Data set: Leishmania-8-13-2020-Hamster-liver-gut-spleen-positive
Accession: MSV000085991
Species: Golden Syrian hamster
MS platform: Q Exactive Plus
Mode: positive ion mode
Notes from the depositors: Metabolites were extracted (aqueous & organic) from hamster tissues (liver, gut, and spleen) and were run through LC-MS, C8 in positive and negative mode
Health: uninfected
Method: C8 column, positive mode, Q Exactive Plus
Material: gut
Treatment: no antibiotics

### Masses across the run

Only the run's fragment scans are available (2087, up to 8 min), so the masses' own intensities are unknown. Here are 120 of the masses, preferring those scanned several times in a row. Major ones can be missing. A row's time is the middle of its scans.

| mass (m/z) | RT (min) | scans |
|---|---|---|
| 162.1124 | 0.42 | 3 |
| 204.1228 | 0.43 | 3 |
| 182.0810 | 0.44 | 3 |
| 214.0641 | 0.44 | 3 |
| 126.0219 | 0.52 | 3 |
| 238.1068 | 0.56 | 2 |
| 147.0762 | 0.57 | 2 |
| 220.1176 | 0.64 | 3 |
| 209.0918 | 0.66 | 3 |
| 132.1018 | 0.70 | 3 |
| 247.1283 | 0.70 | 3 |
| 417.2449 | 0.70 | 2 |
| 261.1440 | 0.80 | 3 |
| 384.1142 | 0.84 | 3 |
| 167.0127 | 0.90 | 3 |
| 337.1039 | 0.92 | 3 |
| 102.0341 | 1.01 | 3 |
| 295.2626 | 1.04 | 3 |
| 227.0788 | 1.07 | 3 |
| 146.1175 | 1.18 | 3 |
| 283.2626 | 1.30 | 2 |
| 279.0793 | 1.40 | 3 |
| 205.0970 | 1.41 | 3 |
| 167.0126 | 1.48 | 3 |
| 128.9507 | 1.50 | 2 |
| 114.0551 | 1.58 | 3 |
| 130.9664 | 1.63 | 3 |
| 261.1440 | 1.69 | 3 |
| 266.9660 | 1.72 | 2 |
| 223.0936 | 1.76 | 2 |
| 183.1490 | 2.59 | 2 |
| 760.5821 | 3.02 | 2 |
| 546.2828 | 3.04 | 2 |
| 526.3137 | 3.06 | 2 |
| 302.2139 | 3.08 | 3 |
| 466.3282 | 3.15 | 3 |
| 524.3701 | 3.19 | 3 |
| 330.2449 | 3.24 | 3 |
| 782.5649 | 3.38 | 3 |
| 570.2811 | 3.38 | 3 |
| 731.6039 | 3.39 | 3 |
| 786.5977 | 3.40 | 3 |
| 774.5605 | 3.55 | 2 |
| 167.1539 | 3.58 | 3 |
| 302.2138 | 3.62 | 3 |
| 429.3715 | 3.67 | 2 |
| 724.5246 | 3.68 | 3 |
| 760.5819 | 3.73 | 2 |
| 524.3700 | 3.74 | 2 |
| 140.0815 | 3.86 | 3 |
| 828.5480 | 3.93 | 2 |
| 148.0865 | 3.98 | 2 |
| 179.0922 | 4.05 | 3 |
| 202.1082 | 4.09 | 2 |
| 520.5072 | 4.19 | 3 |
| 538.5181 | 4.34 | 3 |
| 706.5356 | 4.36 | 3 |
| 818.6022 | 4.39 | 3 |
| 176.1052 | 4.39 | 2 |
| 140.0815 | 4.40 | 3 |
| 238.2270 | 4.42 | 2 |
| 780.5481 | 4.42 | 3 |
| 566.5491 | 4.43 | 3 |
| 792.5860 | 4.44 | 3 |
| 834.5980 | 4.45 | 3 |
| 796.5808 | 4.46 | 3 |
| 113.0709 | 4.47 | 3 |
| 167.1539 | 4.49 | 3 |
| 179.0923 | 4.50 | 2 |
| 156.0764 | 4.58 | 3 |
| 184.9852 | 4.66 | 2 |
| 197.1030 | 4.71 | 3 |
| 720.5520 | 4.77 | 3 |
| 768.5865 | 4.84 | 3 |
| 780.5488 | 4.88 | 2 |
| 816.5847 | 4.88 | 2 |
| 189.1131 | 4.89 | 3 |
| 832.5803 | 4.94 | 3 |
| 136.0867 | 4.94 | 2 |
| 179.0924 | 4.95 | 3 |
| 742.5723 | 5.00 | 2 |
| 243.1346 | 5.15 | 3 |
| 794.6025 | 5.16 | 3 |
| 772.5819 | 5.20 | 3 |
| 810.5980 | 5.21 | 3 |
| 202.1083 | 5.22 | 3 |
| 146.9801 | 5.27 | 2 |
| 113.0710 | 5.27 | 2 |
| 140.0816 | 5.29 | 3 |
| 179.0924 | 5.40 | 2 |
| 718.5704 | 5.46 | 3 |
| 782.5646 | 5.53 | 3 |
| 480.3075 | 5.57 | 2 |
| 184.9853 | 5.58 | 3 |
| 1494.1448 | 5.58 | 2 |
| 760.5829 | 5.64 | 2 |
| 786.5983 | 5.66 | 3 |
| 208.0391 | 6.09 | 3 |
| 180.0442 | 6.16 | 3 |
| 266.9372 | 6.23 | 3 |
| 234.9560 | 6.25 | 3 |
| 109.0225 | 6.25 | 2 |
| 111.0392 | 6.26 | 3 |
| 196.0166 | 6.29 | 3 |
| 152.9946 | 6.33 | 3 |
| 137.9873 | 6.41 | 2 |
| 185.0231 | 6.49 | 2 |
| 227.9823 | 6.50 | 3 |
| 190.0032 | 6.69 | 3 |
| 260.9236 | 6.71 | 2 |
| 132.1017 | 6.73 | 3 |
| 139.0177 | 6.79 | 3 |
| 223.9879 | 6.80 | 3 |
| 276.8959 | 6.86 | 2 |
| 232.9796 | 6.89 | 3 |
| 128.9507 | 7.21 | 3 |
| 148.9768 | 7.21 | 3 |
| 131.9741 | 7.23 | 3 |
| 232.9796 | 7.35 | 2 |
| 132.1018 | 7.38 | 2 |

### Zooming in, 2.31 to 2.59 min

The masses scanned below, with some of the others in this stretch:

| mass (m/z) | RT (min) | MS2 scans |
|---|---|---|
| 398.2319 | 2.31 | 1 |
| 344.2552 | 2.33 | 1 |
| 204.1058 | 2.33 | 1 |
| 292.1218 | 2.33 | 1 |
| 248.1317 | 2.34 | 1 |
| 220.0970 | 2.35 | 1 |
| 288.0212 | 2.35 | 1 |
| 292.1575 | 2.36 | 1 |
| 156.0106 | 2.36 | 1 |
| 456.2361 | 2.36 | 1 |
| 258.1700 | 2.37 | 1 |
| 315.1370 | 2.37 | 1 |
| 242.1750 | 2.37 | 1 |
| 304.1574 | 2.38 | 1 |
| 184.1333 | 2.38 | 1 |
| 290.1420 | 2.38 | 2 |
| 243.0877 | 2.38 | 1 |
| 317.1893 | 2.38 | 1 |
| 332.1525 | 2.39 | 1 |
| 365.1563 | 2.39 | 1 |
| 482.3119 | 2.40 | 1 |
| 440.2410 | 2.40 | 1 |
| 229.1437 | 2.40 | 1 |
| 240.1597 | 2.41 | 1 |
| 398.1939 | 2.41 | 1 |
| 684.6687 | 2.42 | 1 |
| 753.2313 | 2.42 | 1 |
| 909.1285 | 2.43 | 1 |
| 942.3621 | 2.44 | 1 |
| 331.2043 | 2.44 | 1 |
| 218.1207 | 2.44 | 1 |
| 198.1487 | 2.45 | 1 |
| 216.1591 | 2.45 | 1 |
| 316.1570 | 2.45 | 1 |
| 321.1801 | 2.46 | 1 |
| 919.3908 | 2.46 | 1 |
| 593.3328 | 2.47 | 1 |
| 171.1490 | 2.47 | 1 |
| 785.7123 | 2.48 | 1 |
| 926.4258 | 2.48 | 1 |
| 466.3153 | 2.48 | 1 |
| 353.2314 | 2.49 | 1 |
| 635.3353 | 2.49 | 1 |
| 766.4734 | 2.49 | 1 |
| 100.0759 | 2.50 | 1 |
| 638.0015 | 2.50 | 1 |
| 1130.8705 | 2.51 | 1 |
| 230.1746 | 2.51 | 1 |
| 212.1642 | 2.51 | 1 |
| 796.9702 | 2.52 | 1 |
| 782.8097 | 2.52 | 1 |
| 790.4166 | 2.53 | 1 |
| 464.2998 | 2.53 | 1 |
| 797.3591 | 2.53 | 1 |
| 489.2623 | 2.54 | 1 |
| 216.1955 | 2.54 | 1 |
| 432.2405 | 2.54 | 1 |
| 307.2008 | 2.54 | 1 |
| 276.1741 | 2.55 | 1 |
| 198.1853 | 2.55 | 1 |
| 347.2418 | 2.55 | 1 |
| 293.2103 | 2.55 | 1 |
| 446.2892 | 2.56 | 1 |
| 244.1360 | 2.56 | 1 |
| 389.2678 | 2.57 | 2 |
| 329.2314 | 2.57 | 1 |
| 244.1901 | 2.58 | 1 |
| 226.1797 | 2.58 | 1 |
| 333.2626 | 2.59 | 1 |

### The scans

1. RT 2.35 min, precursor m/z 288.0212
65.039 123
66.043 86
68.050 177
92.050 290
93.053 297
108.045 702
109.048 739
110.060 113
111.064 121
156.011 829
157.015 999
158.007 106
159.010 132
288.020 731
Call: Ion formula probably C10H11ClN3O3S+. This scan alone may not settle the call.
Fragment ions: 288.020 C10H11ClN3O3S+ (precursor); 159.010 C4H5N3O2S+•; 156.011 C6H6NO2S+; 110.060 C6H8NO+; 108.045 C6H6NO+; 92.050 C6H6N+; 68.050 C4H6N+; 65.039 C5H5+

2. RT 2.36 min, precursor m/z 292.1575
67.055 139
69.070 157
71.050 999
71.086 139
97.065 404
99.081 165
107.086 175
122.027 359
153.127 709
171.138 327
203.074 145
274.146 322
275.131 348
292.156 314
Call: Likely formula C13H25NO4S ([M+H]+, ion C13H26NO4S+). Class: Carboxylic acids and derivatives.
Fragment ions: 292.156 C13H26NO4S+ (precursor); 275.131 C13H23O4S+ (loss of NH3); 203.074 C9H15O3S+ (loss of C4H11NO); 171.138 C10H19O2+; 153.127 C10H17O+; 122.027 C3H8NO2S+; 107.086 C8H11+; 99.081 C6H11O+; 97.065 C6H9O+; 71.086 C5H11+; 71.050 C4H7O+; 69.070 C5H9+; 67.055 C5H7+

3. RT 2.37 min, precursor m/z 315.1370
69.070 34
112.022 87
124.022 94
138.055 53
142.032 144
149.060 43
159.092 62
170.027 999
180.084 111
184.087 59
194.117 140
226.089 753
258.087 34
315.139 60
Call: Ion formula probably C14H23N2O4S+. This ion alone may not settle the call.
Fragment ions: 315.139 C14H23N2O4S+ (precursor); 226.089 C11H16NO2S+ (loss of C3H7NO2); 194.117 C11H16NO2+; 180.084 C10H14NS+; 170.027 C7H8NO2S+; 159.092 C10H11N2+; 149.060 C9H9O2+; 142.032 C6H8NOS+; 138.055 C7H8NO2+; 124.022 C6H6NS+; 112.022 C5H6NS+

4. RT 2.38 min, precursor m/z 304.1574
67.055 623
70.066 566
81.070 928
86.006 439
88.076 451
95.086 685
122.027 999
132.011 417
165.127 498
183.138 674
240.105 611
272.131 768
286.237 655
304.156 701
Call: Ion formula probably C14H26NO4S+.
Fragment ions: 304.156 C14H26NO4S+ (precursor); 272.131 C13H22NO3S+ (loss of CH4O); 183.138 C11H19O2+; 165.127 C11H17O+; 132.011 C4H6NO2S+; 122.027 C3H8NO2S+; 95.086 C7H11+; 88.076 C4H10NO+; 86.006 C3H4NS+; 81.070 C6H9+; 70.066 C4H8N+; 67.055 C5H7+
Structure candidates for C14H25NO4S [M+H]+, most likely first: CC1=CC(CNS(C)(=O)=O)C(C(C)C)CC1CC(=O)O, p=10%; something else, p=90%

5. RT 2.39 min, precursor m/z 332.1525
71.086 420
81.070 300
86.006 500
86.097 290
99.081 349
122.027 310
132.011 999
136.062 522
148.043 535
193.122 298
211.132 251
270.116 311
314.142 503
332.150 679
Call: Small ions: 99.081 C6H11O+, 86.097 C5H12N+, 81.070 C6H9+, 71.086 C5H11+. No confident formula. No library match.

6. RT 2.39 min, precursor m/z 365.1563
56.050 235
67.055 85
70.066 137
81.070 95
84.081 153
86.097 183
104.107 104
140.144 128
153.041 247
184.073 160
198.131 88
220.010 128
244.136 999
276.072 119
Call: Small ions: 140.144 C9H18N+, 104.107 C5H14NO+, 86.097 C5H12N+, 84.081 C5H10N+, 81.070 C6H9+, 70.066 C4H8N+, 67.055 C5H7+, 56.050 C3H6N+. No confident formula. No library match.

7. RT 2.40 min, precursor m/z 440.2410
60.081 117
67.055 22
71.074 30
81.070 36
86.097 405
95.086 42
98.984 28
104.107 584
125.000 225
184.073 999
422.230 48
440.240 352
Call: A weak lead: PC 11:0, C19H38NO8P, [M+H]+.
Fragment ions: 440.240 C19H39NO8P+ (precursor); 422.230 C19H37NO7P+ (loss of H2O); 184.073 C5H15NO4P+; 125.000 C2H6O4P+; 104.107 C5H14NO+; 95.086 C7H11+; 86.097 C5H12N+; 60.081 C3H10N+

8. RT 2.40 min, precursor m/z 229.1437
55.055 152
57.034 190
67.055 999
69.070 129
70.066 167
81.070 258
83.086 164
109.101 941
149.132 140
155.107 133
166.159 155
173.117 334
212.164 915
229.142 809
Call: Losses from the precursor: C6H10O4 to 83.086. Small ions: 166.159 C11H20N+, 149.132 C11H17+, 109.101 C8H13+, 83.086 C6H11+, 81.070 C6H9+, 70.066 C4H8N+, 69.070 C5H9+, 67.055 C5H7+, 57.034 C3H5O+, 55.055 C4H7+. No confident formula. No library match.

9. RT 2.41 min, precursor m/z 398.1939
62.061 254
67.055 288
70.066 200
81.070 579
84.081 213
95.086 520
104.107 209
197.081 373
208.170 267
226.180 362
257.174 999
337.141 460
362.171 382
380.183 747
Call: Small ions: 104.107 C5H14NO+, 95.086 C7H11+, 84.081 C5H10N+, 81.070 C6H9+, 70.066 C4H8N+, 67.055 C5H7+, 62.061 C2H8NO+. Formula candidates: C21H29NNaO5+, score 0.21. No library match.

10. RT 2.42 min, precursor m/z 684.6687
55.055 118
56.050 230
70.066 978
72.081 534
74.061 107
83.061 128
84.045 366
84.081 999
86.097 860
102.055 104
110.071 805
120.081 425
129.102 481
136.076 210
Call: Small ions: 120.081 C8H10N+, 110.071 C5H8N3+, 102.055 C4H8NO2+, 86.097 C5H12N+, 84.081 C5H10N+, 84.045 C4H6NO+, 83.061 C4H7N2+, 74.061 C3H8NO+, 72.081 C4H10N+, 70.066 C4H8N+, 56.050 C3H6N+, 55.055 C4H7+. No confident formula. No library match.

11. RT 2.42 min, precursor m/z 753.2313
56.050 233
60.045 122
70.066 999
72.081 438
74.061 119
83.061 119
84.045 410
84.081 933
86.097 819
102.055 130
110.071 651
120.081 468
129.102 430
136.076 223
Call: Small ions: 120.081 C8H10N+, 110.071 C5H8N3+, 102.055 C4H8NO2+, 86.097 C5H12N+, 84.081 C5H10N+, 84.045 C4H6NO+, 83.061 C4H7N2+, 74.061 C3H8NO+, 72.081 C4H10N+, 70.066 C4H8N+, 60.045 C2H6NO+, 56.050 C3H6N+. No confident formula. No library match.

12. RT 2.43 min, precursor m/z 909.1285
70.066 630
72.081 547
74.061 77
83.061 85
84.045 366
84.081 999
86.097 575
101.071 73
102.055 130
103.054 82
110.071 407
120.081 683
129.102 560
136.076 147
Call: Small ions: 120.081 C8H10N+, 110.071 C5H8N3+, 103.054 C8H7+, 102.055 C4H8NO2+, 101.071 C4H9N2O+, 86.097 C5H12N+, 84.081 C5H10N+, 84.045 C4H6NO+, 83.061 C4H7N2+, 74.061 C3H8NO+, 72.081 C4H10N+, 70.066 C4H8N+. No confident formula. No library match.

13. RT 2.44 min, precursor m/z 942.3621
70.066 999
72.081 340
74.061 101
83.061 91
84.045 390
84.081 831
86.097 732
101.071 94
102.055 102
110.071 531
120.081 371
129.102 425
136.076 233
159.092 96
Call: Small ions: 159.092 C10H11N2+, 120.081 C8H10N+, 110.071 C5H8N3+, 102.055 C4H8NO2+, 101.071 C4H9N2O+, 86.097 C5H12N+, 84.081 C5H10N+, 84.045 C4H6NO+, 83.061 C4H7N2+, 74.061 C3H8NO+, 72.081 C4H10N+, 70.066 C4H8N+. No confident formula. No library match.

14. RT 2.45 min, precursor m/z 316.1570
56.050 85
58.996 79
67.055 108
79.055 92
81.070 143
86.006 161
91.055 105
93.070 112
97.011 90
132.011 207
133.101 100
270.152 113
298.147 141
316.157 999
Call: Likely formula C15H25NO4S ([M+H]+, ion C15H26NO4S+). Class: Carboxylic acids and derivatives.
Fragment ions: 316.157 C15H26NO4S+ (precursor); 298.147 C15H24NO3S+ (loss of H2O); 270.152 C14H24NO2S+ (loss of CH2O2); 133.101 C10H13+; 132.011 C4H6NO2S+; 97.011 C5H5S+; 93.070 C7H9+; 91.055 C7H7+; 86.006 C3H4NS+; 81.070 C6H9+; 79.055 C6H7+; 67.055 C5H7+; 58.996 C2H3S+; 56.050 C3H6N+
Structure candidates for C15H25NO4S [M+H]+, most likely first: O=C(O)CCCCCCC=CCCC1NC(C(=O)O)CS1 (in silico), p=11%; something else, p=89%

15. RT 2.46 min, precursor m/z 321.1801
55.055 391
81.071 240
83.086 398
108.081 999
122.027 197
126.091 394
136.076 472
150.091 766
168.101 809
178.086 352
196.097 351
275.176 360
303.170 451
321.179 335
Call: Likely formula C17H24N2O4 ([M+H]+, ion C17H25N2O4+).
Fragment ions: 321.179 C17H25N2O4+ (precursor); 303.170 C17H23N2O3+ (loss of H2O); 275.176 C16H23N2O2+ (loss of CH2O2); 196.097 C10H14NO3+; 178.086 C10H12NO2+; 150.091 C9H12NO+; 136.076 C8H10NO+; 126.091 C7H12NO+; 108.081 C7H10N+; 83.086 C6H11+; 81.071 C6H9+; 55.055 C4H7+

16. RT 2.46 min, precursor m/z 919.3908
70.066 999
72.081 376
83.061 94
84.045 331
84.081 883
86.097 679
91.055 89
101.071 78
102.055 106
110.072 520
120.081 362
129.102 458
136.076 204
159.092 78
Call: Small ions: 159.092 C10H11N2+, 120.081 C8H10N+, 110.072 C5H8N3+, 102.055 C4H8NO2+, 101.071 C4H9N2O+, 91.055 C7H7+, 86.097 C5H12N+, 84.081 C5H10N+, 84.045 C4H6NO+, 83.061 C4H7N2+, 72.081 C4H10N+, 70.066 C4H8N+. No confident formula. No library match.

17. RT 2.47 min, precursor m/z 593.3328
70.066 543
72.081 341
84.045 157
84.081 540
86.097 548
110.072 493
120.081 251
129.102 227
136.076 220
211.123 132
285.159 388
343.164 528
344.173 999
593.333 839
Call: Likely formula C33H44N4O6 ([M+H]+, ion C33H45N4O6+). Class: Tetrapyrroles and derivatives.
Fragment ions: 593.333 C33H45N4O6+ (precursor); 344.173 C19H24N2O4+•; 285.159 C17H21N2O2+; 211.123 C14H15N2+; 136.076 C8H10NO+; 129.102 C6H13N2O+; 120.081 C8H10N+; 110.072 C5H8N3+; 86.097 C5H12N+; 84.081 C5H10N+; 84.045 C4H6NO+; 72.081 C4H10N+; 70.066 C4H8N+
Structure candidates for C33H44N4O6 [M+H]+, most likely first: CCC1=C(C)C(Cc2[nH]c(C=C3N=C(CC4NC(=O)C(C)C4CC)C(C)=C3CCC(=O)O)c(CCC(=O)O)c2C)NC1=O (in silico), p=19%; something else, p=81%

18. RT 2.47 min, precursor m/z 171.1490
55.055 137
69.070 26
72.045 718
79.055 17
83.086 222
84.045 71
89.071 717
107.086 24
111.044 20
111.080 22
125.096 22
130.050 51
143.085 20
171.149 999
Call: [M+H]+ of C9H18N2O; best candidate, uncertain: 3-Cyclohexyl-1,1-dimethylurea, CN(C)C(=O)NC1CCCCC1.
Fragment ions: 171.149 C9H19N2O+ (precursor); 89.071 C3H9N2O+ (loss of C6H10); 84.045 C4H6NO+ (loss of C5H13N); 83.086 C6H11+ (loss of C3H8N2O); 72.045 C3H6NO+ (loss of C6H13N); 55.055 C4H7+
Structure candidates for C9H18N2O [M+H]+, most likely first: 3-Cyclohexyl-1,1-dimethylurea, CN(C)C(=O)NC1CCCCC1, p=54%; something else, p=46%

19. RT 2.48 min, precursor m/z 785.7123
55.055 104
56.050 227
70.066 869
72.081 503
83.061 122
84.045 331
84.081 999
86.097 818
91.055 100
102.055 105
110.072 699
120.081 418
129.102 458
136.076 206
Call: Small ions: 120.081 C8H10N+, 110.072 C5H8N3+, 102.055 C4H8NO2+, 91.055 C7H7+, 86.097 C5H12N+, 84.081 C5H10N+, 84.045 C4H6NO+, 83.061 C4H7N2+, 72.081 C4H10N+, 70.066 C4H8N+, 56.050 C3H6N+, 55.055 C4H7+. No confident formula. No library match.

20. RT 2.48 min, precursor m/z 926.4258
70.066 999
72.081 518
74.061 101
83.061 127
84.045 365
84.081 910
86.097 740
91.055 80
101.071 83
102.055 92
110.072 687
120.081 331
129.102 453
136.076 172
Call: Small ions: 120.081 C8H10N+, 110.072 C5H8N3+, 102.055 C4H8NO2+, 101.071 C4H9N2O+, 91.055 C7H7+, 86.097 C5H12N+, 84.081 C5H10N+, 84.045 C4H6NO+, 83.061 C4H7N2+, 74.061 C3H8NO+, 72.081 C4H10N+, 70.066 C4H8N+. No confident formula. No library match.

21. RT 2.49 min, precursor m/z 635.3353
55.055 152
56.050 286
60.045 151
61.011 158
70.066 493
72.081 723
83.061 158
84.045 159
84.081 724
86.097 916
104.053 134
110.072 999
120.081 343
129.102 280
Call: Small ions: 120.081 C8H10N+, 110.072 C5H8N3+, 86.097 C5H12N+, 84.081 C5H10N+, 84.045 C4H6NO+, 83.061 C4H7N2+, 72.081 C4H10N+, 70.066 C4H8N+, 60.045 C2H6NO+, 56.050 C3H6N+, 55.055 C4H7+. No confident formula. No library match.

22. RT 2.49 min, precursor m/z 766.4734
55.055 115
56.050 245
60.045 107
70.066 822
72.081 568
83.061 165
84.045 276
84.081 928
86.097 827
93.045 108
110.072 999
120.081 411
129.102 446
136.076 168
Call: Small ions: 120.081 C8H10N+, 110.072 C5H8N3+, 93.045 C5H5N2+, 86.097 C5H12N+, 84.081 C5H10N+, 84.045 C4H6NO+, 83.061 C4H7N2+, 72.081 C4H10N+, 70.066 C4H8N+, 60.045 C2H6NO+, 56.050 C3H6N+, 55.055 C4H7+. No confident formula. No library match.

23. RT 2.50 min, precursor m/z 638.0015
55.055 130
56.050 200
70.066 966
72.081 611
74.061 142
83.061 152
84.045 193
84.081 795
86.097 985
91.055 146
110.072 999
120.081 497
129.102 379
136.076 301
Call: Small ions: 120.081 C8H10N+, 110.072 C5H8N3+, 91.055 C7H7+, 86.097 C5H12N+, 84.081 C5H10N+, 84.045 C4H6NO+, 83.061 C4H7N2+, 74.061 C3H8NO+, 72.081 C4H10N+, 70.066 C4H8N+, 56.050 C3H6N+, 55.055 C4H7+. No confident formula. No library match.

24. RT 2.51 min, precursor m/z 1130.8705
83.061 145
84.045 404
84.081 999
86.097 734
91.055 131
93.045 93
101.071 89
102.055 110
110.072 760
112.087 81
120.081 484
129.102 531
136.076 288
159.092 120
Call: Small ions: 159.092 C10H11N2+, 120.081 C8H10N+, 112.087 C5H10N3+, 110.072 C5H8N3+, 102.055 C4H8NO2+, 101.071 C4H9N2O+, 93.045 C5H5N2+, 91.055 C7H7+, 86.097 C5H12N+, 84.081 C5H10N+, 84.045 C4H6NO+, 83.061 C4H7N2+. No confident formula. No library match.

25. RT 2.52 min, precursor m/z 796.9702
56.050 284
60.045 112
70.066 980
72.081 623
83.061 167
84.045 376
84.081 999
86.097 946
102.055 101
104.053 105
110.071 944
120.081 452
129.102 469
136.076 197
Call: Small ions: 120.081 C8H10N+, 110.071 C5H8N3+, 102.055 C4H8NO2+, 86.097 C5H12N+, 84.081 C5H10N+, 84.045 C4H6NO+, 83.061 C4H7N2+, 72.081 C4H10N+, 70.066 C4H8N+, 60.045 C2H6NO+, 56.050 C3H6N+. No confident formula. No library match.

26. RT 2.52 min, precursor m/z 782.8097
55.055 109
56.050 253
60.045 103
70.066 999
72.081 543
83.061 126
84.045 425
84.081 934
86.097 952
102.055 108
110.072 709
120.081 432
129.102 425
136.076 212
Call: Small ions: 120.081 C8H10N+, 110.072 C5H8N3+, 102.055 C4H8NO2+, 86.097 C5H12N+, 84.081 C5H10N+, 84.045 C4H6NO+, 83.061 C4H7N2+, 72.081 C4H10N+, 70.066 C4H8N+, 60.045 C2H6NO+, 56.050 C3H6N+, 55.055 C4H7+. No confident formula. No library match.

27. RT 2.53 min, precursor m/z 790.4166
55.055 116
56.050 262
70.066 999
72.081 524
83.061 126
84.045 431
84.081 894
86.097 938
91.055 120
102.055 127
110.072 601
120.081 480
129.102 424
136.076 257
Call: Small ions: 120.081 C8H10N+, 110.072 C5H8N3+, 102.055 C4H8NO2+, 91.055 C7H7+, 86.097 C5H12N+, 84.081 C5H10N+, 84.045 C4H6NO+, 83.061 C4H7N2+, 72.081 C4H10N+, 70.066 C4H8N+, 56.050 C3H6N+, 55.055 C4H7+. No confident formula. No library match.

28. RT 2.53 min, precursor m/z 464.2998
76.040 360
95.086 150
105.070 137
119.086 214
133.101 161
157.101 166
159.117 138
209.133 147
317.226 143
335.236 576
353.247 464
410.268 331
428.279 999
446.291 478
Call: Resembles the [M+H-H2O]+ spectrum of glycocholic acid (CC(CCC(=O)NCC(=O)O)C1CCC2C3C(O)CC4CC(O)CCC4(C)C3CC(O)C12C, m/z 448.3057); the precursor differs by +O. (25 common, 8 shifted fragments) That gives C26H42NO6+. Most simply an extra oxygen (hydroxylated or oxidized form), position undetermined. The link is tentative.
Fragment ions: 446.291 C26H40NO5+ (loss of H2O); 428.279 C26H38NO4+ (loss of 2 H2O); 353.247 C24H33O2+; 335.236 C24H31O+; 209.133 C16H17+; 159.117 C12H15+; 157.101 C12H13+; 133.101 C10H13+; 119.086 C9H11+; 105.070 C8H9+; 95.086 C7H11+; 76.040 C2H6NO2+

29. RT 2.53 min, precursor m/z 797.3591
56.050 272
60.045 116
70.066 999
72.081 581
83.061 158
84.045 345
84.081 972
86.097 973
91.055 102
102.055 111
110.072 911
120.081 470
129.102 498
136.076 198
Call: Small ions: 120.081 C8H10N+, 110.072 C5H8N3+, 102.055 C4H8NO2+, 91.055 C7H7+, 86.097 C5H12N+, 84.081 C5H10N+, 84.045 C4H6NO+, 83.061 C4H7N2+, 72.081 C4H10N+, 70.066 C4H8N+, 60.045 C2H6NO+, 56.050 C3H6N+. No confident formula. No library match.

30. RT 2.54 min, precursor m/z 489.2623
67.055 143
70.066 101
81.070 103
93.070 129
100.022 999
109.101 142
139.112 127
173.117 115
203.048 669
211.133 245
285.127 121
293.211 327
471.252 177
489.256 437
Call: Formula candidates: C23H41N2O7S+, score 0.71. If right, neutral C23H40N2O7S, [M+H]+. Assuming C23H41N2O7S+: fragment formulas: 471.252 C23H39N2O6S+, 293.211 C18H29O3+, 285.127 C13H21N2O3S+, 211.133 C12H19O3+, 203.048 C7H11N2O3S+, 173.117 C9H17O3+, 139.112 C9H15O+, 109.101 C8H13+, 100.022 C4H6NS+, 93.070 C7H9+, 81.070 C6H9+, 70.066 C4H8N+, 67.055 C5H7+. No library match.

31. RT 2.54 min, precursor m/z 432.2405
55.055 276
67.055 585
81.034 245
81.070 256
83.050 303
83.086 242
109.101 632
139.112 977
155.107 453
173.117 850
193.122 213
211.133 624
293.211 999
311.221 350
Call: Formula candidates: C21H38NO6S+, score 0.89. If right, neutral C21H37NO6S, [M+H]+. Assuming C21H38NO6S+: peaks explained: 311.221 C18H31O4+, 293.211 C18H29O3+, 211.133 C12H19O3+, 193.122 C12H17O2+, 173.117 C9H17O3+, 155.107 C9H15O2+, 139.112 C9H15O+, 109.101 C8H13+, 83.086 C6H11+, 83.050 C5H7O+, 81.070 C6H9+, 81.034 C5H5O+, 67.055 C5H7+, 55.055 C4H7+. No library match.

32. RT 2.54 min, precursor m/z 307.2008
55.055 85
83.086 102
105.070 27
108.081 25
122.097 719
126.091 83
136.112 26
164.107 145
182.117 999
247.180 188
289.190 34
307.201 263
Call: Ion formula probably C17H27N2O3+.
Fragment ions: 307.201 C17H27N2O3+ (precursor); 247.180 C15H23N2O+ (loss of C2H4O2); 182.117 C10H16NO2+; 164.107 C10H14NO+; 126.091 C7H12NO+; 122.097 C8H12N+; 83.086 C6H11+; 55.055 C4H7+

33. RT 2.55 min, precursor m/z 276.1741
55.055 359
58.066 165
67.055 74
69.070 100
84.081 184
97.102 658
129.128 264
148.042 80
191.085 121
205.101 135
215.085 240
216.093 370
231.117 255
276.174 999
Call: [M+H]+ of C20H21N; best candidate, uncertain: cyclobenzaprine, CN(C)CCC=C1c2ccccc2C=Cc2ccccc21. Class: Dibenzocycloheptenes.
Fragment ions: 276.174 C20H22N+ (precursor); 231.117 C18H15+ (loss of C2H7N); 216.093 C17H12+•; 205.101 C16H13+ (loss of C4H9N); 191.085 C15H11+ (loss of C5H11N); 97.102 C7H13+; 84.081 C5H10N+; 69.070 C5H9+; 67.055 C5H7+; 58.066 C3H8N+; 55.055 C4H7+
Structure candidates for C20H21N [M+H]+, most likely first: cyclobenzaprine, CN(C)CCC=C1c2ccccc2C=Cc2ccccc21, p=54%; something else, p=46%

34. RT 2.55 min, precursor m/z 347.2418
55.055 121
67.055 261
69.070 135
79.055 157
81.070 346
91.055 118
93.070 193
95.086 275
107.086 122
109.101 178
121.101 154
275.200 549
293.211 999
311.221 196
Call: Likely formula C18H34O6 ([M+H]+, ion C18H35O6+). Class: Fatty Acyls.
Fragment ions: 311.221 C18H31O4+ (loss of 2 H2O); 293.211 C18H29O3+ (loss of 3 H2O); 275.200 C18H27O2+; 121.101 C9H13+; 109.101 C8H13+; 107.086 C8H11+; 95.086 C7H11+; 93.070 C7H9+; 91.055 C7H7+; 81.070 C6H9+; 79.055 C6H7+; 69.070 C5H9+; 67.055 C5H7+; 55.055 C4H7+

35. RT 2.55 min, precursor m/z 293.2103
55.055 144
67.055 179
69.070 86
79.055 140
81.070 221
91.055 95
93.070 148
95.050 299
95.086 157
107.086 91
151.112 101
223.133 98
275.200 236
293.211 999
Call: Ion formula C18H29O3+; adduct and structure open. Class: Fatty Acyls.
Fragment ions: 293.211 C18H29O3+ (precursor); 275.200 C18H27O2+ (loss of H2O); 223.133 C13H19O3+ (loss of C5H10); 151.112 C10H15O+; 107.086 C8H11+; 95.086 C7H11+; 95.050 C6H7O+; 93.070 C7H9+; 91.055 C7H7+; 81.070 C6H9+; 79.055 C6H7+; 69.070 C5H9+; 67.055 C5H7+; 55.055 C4H7+

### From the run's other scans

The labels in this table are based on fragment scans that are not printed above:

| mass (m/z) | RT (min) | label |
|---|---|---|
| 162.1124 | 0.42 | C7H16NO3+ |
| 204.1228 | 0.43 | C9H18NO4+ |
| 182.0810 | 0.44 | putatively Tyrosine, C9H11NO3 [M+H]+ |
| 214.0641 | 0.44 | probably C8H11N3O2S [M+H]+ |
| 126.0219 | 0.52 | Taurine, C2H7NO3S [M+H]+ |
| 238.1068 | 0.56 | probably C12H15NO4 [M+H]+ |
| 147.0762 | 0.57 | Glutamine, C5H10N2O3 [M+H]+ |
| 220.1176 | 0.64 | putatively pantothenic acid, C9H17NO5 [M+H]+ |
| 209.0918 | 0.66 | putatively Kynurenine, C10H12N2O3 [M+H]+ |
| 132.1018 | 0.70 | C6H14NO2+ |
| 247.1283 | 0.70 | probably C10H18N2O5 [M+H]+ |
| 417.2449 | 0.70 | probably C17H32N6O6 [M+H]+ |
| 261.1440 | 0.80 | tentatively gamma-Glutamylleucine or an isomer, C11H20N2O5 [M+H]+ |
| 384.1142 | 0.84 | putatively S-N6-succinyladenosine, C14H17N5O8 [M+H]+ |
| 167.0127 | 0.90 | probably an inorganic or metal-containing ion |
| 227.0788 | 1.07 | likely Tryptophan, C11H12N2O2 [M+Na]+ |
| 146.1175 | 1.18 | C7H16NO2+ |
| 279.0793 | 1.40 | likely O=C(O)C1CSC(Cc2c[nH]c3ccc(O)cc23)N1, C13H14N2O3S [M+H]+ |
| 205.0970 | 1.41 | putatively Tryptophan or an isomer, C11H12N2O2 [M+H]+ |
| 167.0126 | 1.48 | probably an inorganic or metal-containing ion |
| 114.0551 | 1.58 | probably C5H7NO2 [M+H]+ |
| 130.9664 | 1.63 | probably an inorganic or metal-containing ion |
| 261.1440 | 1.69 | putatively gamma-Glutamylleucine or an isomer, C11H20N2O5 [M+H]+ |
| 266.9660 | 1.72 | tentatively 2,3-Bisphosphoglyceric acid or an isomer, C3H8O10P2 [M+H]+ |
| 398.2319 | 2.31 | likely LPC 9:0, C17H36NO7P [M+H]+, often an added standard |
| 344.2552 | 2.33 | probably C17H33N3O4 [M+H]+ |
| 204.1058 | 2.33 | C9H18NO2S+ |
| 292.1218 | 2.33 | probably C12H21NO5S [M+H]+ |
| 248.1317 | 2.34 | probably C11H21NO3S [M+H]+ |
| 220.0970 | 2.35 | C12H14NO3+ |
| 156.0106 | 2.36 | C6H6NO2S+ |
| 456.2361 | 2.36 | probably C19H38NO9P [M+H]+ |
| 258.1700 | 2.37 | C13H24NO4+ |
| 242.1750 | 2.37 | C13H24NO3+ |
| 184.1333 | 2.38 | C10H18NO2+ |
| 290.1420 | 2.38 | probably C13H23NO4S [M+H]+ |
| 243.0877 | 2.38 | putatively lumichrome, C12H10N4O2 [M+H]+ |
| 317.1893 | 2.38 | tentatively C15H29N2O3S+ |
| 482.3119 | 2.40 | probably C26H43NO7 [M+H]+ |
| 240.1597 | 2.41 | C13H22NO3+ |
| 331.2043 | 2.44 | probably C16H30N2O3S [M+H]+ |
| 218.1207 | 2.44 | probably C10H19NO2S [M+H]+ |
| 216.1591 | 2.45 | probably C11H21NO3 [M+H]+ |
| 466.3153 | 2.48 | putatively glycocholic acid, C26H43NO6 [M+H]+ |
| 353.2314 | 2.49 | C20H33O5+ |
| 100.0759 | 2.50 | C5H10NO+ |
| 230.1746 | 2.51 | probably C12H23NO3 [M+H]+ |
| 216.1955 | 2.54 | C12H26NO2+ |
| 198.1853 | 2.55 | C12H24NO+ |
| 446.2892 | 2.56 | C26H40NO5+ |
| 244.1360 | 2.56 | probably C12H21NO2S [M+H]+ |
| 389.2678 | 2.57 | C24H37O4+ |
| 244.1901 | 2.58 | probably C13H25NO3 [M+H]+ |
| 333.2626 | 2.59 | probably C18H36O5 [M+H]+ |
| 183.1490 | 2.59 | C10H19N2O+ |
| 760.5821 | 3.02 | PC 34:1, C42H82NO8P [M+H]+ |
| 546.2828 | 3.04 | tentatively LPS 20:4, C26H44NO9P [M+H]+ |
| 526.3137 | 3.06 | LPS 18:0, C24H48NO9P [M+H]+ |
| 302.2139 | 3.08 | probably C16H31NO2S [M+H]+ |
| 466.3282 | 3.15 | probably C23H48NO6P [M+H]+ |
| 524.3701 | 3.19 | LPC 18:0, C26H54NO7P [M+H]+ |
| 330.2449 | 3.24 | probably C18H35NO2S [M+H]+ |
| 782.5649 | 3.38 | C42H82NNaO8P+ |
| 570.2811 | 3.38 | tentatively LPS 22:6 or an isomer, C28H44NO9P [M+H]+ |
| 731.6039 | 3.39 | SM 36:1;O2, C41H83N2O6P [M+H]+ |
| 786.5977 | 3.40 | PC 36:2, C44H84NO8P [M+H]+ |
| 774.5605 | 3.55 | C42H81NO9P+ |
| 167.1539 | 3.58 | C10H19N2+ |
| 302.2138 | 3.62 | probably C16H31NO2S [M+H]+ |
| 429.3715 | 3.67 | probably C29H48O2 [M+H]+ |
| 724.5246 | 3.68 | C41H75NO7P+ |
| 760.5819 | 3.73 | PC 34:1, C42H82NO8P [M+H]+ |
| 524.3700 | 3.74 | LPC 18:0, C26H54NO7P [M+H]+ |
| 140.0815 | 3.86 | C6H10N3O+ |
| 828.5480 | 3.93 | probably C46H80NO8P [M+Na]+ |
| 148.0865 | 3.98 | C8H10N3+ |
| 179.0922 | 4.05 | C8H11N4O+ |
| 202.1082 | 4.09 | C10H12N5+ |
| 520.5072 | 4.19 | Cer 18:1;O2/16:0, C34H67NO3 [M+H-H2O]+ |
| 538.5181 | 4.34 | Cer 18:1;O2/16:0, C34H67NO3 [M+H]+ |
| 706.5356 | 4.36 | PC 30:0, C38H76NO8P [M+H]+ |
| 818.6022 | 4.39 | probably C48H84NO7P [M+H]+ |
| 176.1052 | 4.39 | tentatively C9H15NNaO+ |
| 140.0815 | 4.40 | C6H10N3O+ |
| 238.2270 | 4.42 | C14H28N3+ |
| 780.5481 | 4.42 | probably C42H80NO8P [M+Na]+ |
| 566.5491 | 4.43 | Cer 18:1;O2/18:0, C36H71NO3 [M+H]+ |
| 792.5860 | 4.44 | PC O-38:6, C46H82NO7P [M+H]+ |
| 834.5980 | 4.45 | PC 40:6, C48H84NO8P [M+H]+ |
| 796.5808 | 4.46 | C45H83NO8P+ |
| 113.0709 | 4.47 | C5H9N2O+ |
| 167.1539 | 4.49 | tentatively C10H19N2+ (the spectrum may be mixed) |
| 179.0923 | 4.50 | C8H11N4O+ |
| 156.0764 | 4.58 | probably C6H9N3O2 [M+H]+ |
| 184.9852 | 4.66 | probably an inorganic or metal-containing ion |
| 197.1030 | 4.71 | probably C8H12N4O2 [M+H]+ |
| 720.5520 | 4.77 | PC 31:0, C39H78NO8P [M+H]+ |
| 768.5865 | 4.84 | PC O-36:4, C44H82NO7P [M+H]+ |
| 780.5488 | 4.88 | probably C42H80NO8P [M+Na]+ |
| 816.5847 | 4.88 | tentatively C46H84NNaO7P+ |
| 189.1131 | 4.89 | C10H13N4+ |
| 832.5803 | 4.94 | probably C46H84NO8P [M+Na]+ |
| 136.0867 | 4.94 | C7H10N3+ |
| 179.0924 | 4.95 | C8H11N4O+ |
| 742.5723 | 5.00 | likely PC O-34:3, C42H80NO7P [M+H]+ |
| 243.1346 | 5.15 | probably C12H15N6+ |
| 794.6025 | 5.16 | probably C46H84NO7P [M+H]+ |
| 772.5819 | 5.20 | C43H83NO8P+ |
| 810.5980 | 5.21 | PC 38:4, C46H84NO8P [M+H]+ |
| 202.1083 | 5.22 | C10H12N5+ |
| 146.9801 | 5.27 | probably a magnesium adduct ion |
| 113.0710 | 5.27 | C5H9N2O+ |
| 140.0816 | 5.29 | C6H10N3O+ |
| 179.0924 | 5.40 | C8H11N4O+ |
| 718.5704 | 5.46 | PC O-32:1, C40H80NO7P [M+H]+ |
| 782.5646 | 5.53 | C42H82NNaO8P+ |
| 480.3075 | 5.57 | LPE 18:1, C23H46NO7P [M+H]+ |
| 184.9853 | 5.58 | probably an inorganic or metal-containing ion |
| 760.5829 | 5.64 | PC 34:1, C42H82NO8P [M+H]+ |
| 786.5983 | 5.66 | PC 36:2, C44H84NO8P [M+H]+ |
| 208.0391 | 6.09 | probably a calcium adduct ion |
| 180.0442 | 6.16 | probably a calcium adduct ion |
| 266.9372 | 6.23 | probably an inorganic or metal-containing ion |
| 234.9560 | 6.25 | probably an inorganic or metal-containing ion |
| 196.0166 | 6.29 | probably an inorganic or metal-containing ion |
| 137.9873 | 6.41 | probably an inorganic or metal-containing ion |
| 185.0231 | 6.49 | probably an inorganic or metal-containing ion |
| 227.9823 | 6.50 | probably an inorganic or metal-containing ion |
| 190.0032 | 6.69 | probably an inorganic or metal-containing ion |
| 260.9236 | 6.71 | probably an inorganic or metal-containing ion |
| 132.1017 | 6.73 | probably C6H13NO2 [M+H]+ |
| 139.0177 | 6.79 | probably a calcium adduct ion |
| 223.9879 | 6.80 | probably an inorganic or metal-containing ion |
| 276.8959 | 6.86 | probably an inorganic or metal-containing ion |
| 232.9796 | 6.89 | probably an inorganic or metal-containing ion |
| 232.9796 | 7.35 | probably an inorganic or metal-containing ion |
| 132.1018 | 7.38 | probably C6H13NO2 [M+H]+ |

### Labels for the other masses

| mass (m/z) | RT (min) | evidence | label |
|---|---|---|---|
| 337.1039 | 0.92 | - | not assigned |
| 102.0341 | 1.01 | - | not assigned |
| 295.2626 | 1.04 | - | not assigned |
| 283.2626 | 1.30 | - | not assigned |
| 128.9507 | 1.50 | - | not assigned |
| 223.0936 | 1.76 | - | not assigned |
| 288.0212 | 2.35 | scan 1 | tentatively C10H11ClN3O3S+ |
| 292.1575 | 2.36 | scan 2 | probably C13H25NO4S [M+H]+ |
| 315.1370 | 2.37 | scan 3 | tentatively C14H23N2O4S+ |
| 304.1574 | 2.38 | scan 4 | tentatively C14H26NO4S+ |
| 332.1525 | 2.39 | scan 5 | not assigned |
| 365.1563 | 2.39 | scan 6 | not assigned |
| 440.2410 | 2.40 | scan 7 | tentatively PC 11:0, C19H38NO8P [M+H]+ |
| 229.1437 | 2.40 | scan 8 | not assigned |
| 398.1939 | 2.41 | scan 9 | not assigned |
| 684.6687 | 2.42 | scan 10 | not assigned |
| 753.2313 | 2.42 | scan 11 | not assigned |
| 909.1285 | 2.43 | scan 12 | not assigned |
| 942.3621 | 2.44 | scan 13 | not assigned |
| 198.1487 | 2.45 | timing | probably [M+H-H2O]+ of the molecule that gives 216.1591 (C11H21NO3) |
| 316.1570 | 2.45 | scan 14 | probably C15H25NO4S [M+H]+ |
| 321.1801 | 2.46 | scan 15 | probably C17H24N2O4 [M+H]+ |
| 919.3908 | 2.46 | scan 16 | not assigned |
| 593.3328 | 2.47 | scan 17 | probably C33H44N4O6 [M+H]+ |
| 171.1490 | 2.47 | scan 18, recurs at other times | tentatively 3-Cyclohexyl-1,1-dimethylurea, C9H18N2O [M+H]+ (perhaps background, or a peak's tail) |
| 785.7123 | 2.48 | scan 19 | not assigned |
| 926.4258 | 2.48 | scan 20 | not assigned |
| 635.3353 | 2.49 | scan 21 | not assigned |
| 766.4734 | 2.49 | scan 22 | not assigned |
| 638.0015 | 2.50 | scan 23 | not assigned |
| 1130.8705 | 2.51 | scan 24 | not assigned |
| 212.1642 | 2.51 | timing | probably [M+H-H2O]+ of the molecule that gives 230.1746 (C12H23NO3) |
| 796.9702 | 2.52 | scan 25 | not assigned |
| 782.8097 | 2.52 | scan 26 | not assigned |
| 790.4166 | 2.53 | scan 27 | not assigned |
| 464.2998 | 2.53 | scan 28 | C26H42NO6+ |
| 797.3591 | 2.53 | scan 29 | not assigned |
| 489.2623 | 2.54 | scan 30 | not assigned |
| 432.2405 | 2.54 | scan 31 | not assigned |
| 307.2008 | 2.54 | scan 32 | tentatively C17H27N2O3+ |
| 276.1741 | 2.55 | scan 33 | tentatively cyclobenzaprine, C20H21N [M+H]+ |
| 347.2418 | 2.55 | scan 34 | probably C18H34O6 [M+H]+ |
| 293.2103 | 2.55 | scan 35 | C18H29O3+ |
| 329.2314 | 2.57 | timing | probably [M+H-H2O]+ of the molecule that gives 347.2418 (C18H34O6) |
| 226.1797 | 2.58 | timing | probably [M+H-H2O]+ of the molecule that gives 244.1901 (C13H25NO3) |
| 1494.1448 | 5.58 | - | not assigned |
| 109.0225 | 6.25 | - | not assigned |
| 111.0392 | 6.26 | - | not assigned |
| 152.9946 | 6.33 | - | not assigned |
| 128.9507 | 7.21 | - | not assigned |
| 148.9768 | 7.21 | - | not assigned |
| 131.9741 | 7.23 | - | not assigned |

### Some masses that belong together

- At 2.45 min, 2 masses probably come from one molecule, C11H21NO3: 216.1591 [M+H]+ and 198.1487 [M+H-H2O]+.
- At 2.51 min, 2 masses probably come from one molecule, C12H23NO3: 230.1746 [M+H]+ and 212.1642 [M+H-H2O]+.
- At 2.55 min, 2 masses probably come from one molecule, C18H34O6: 347.2418 [M+H]+ and 329.2314 [M+H-H2O]+.
- At 2.58 min, 2 masses probably come from one molecule, C13H25NO3: 244.1901 [M+H]+ and 226.1797 [M+H-H2O]+.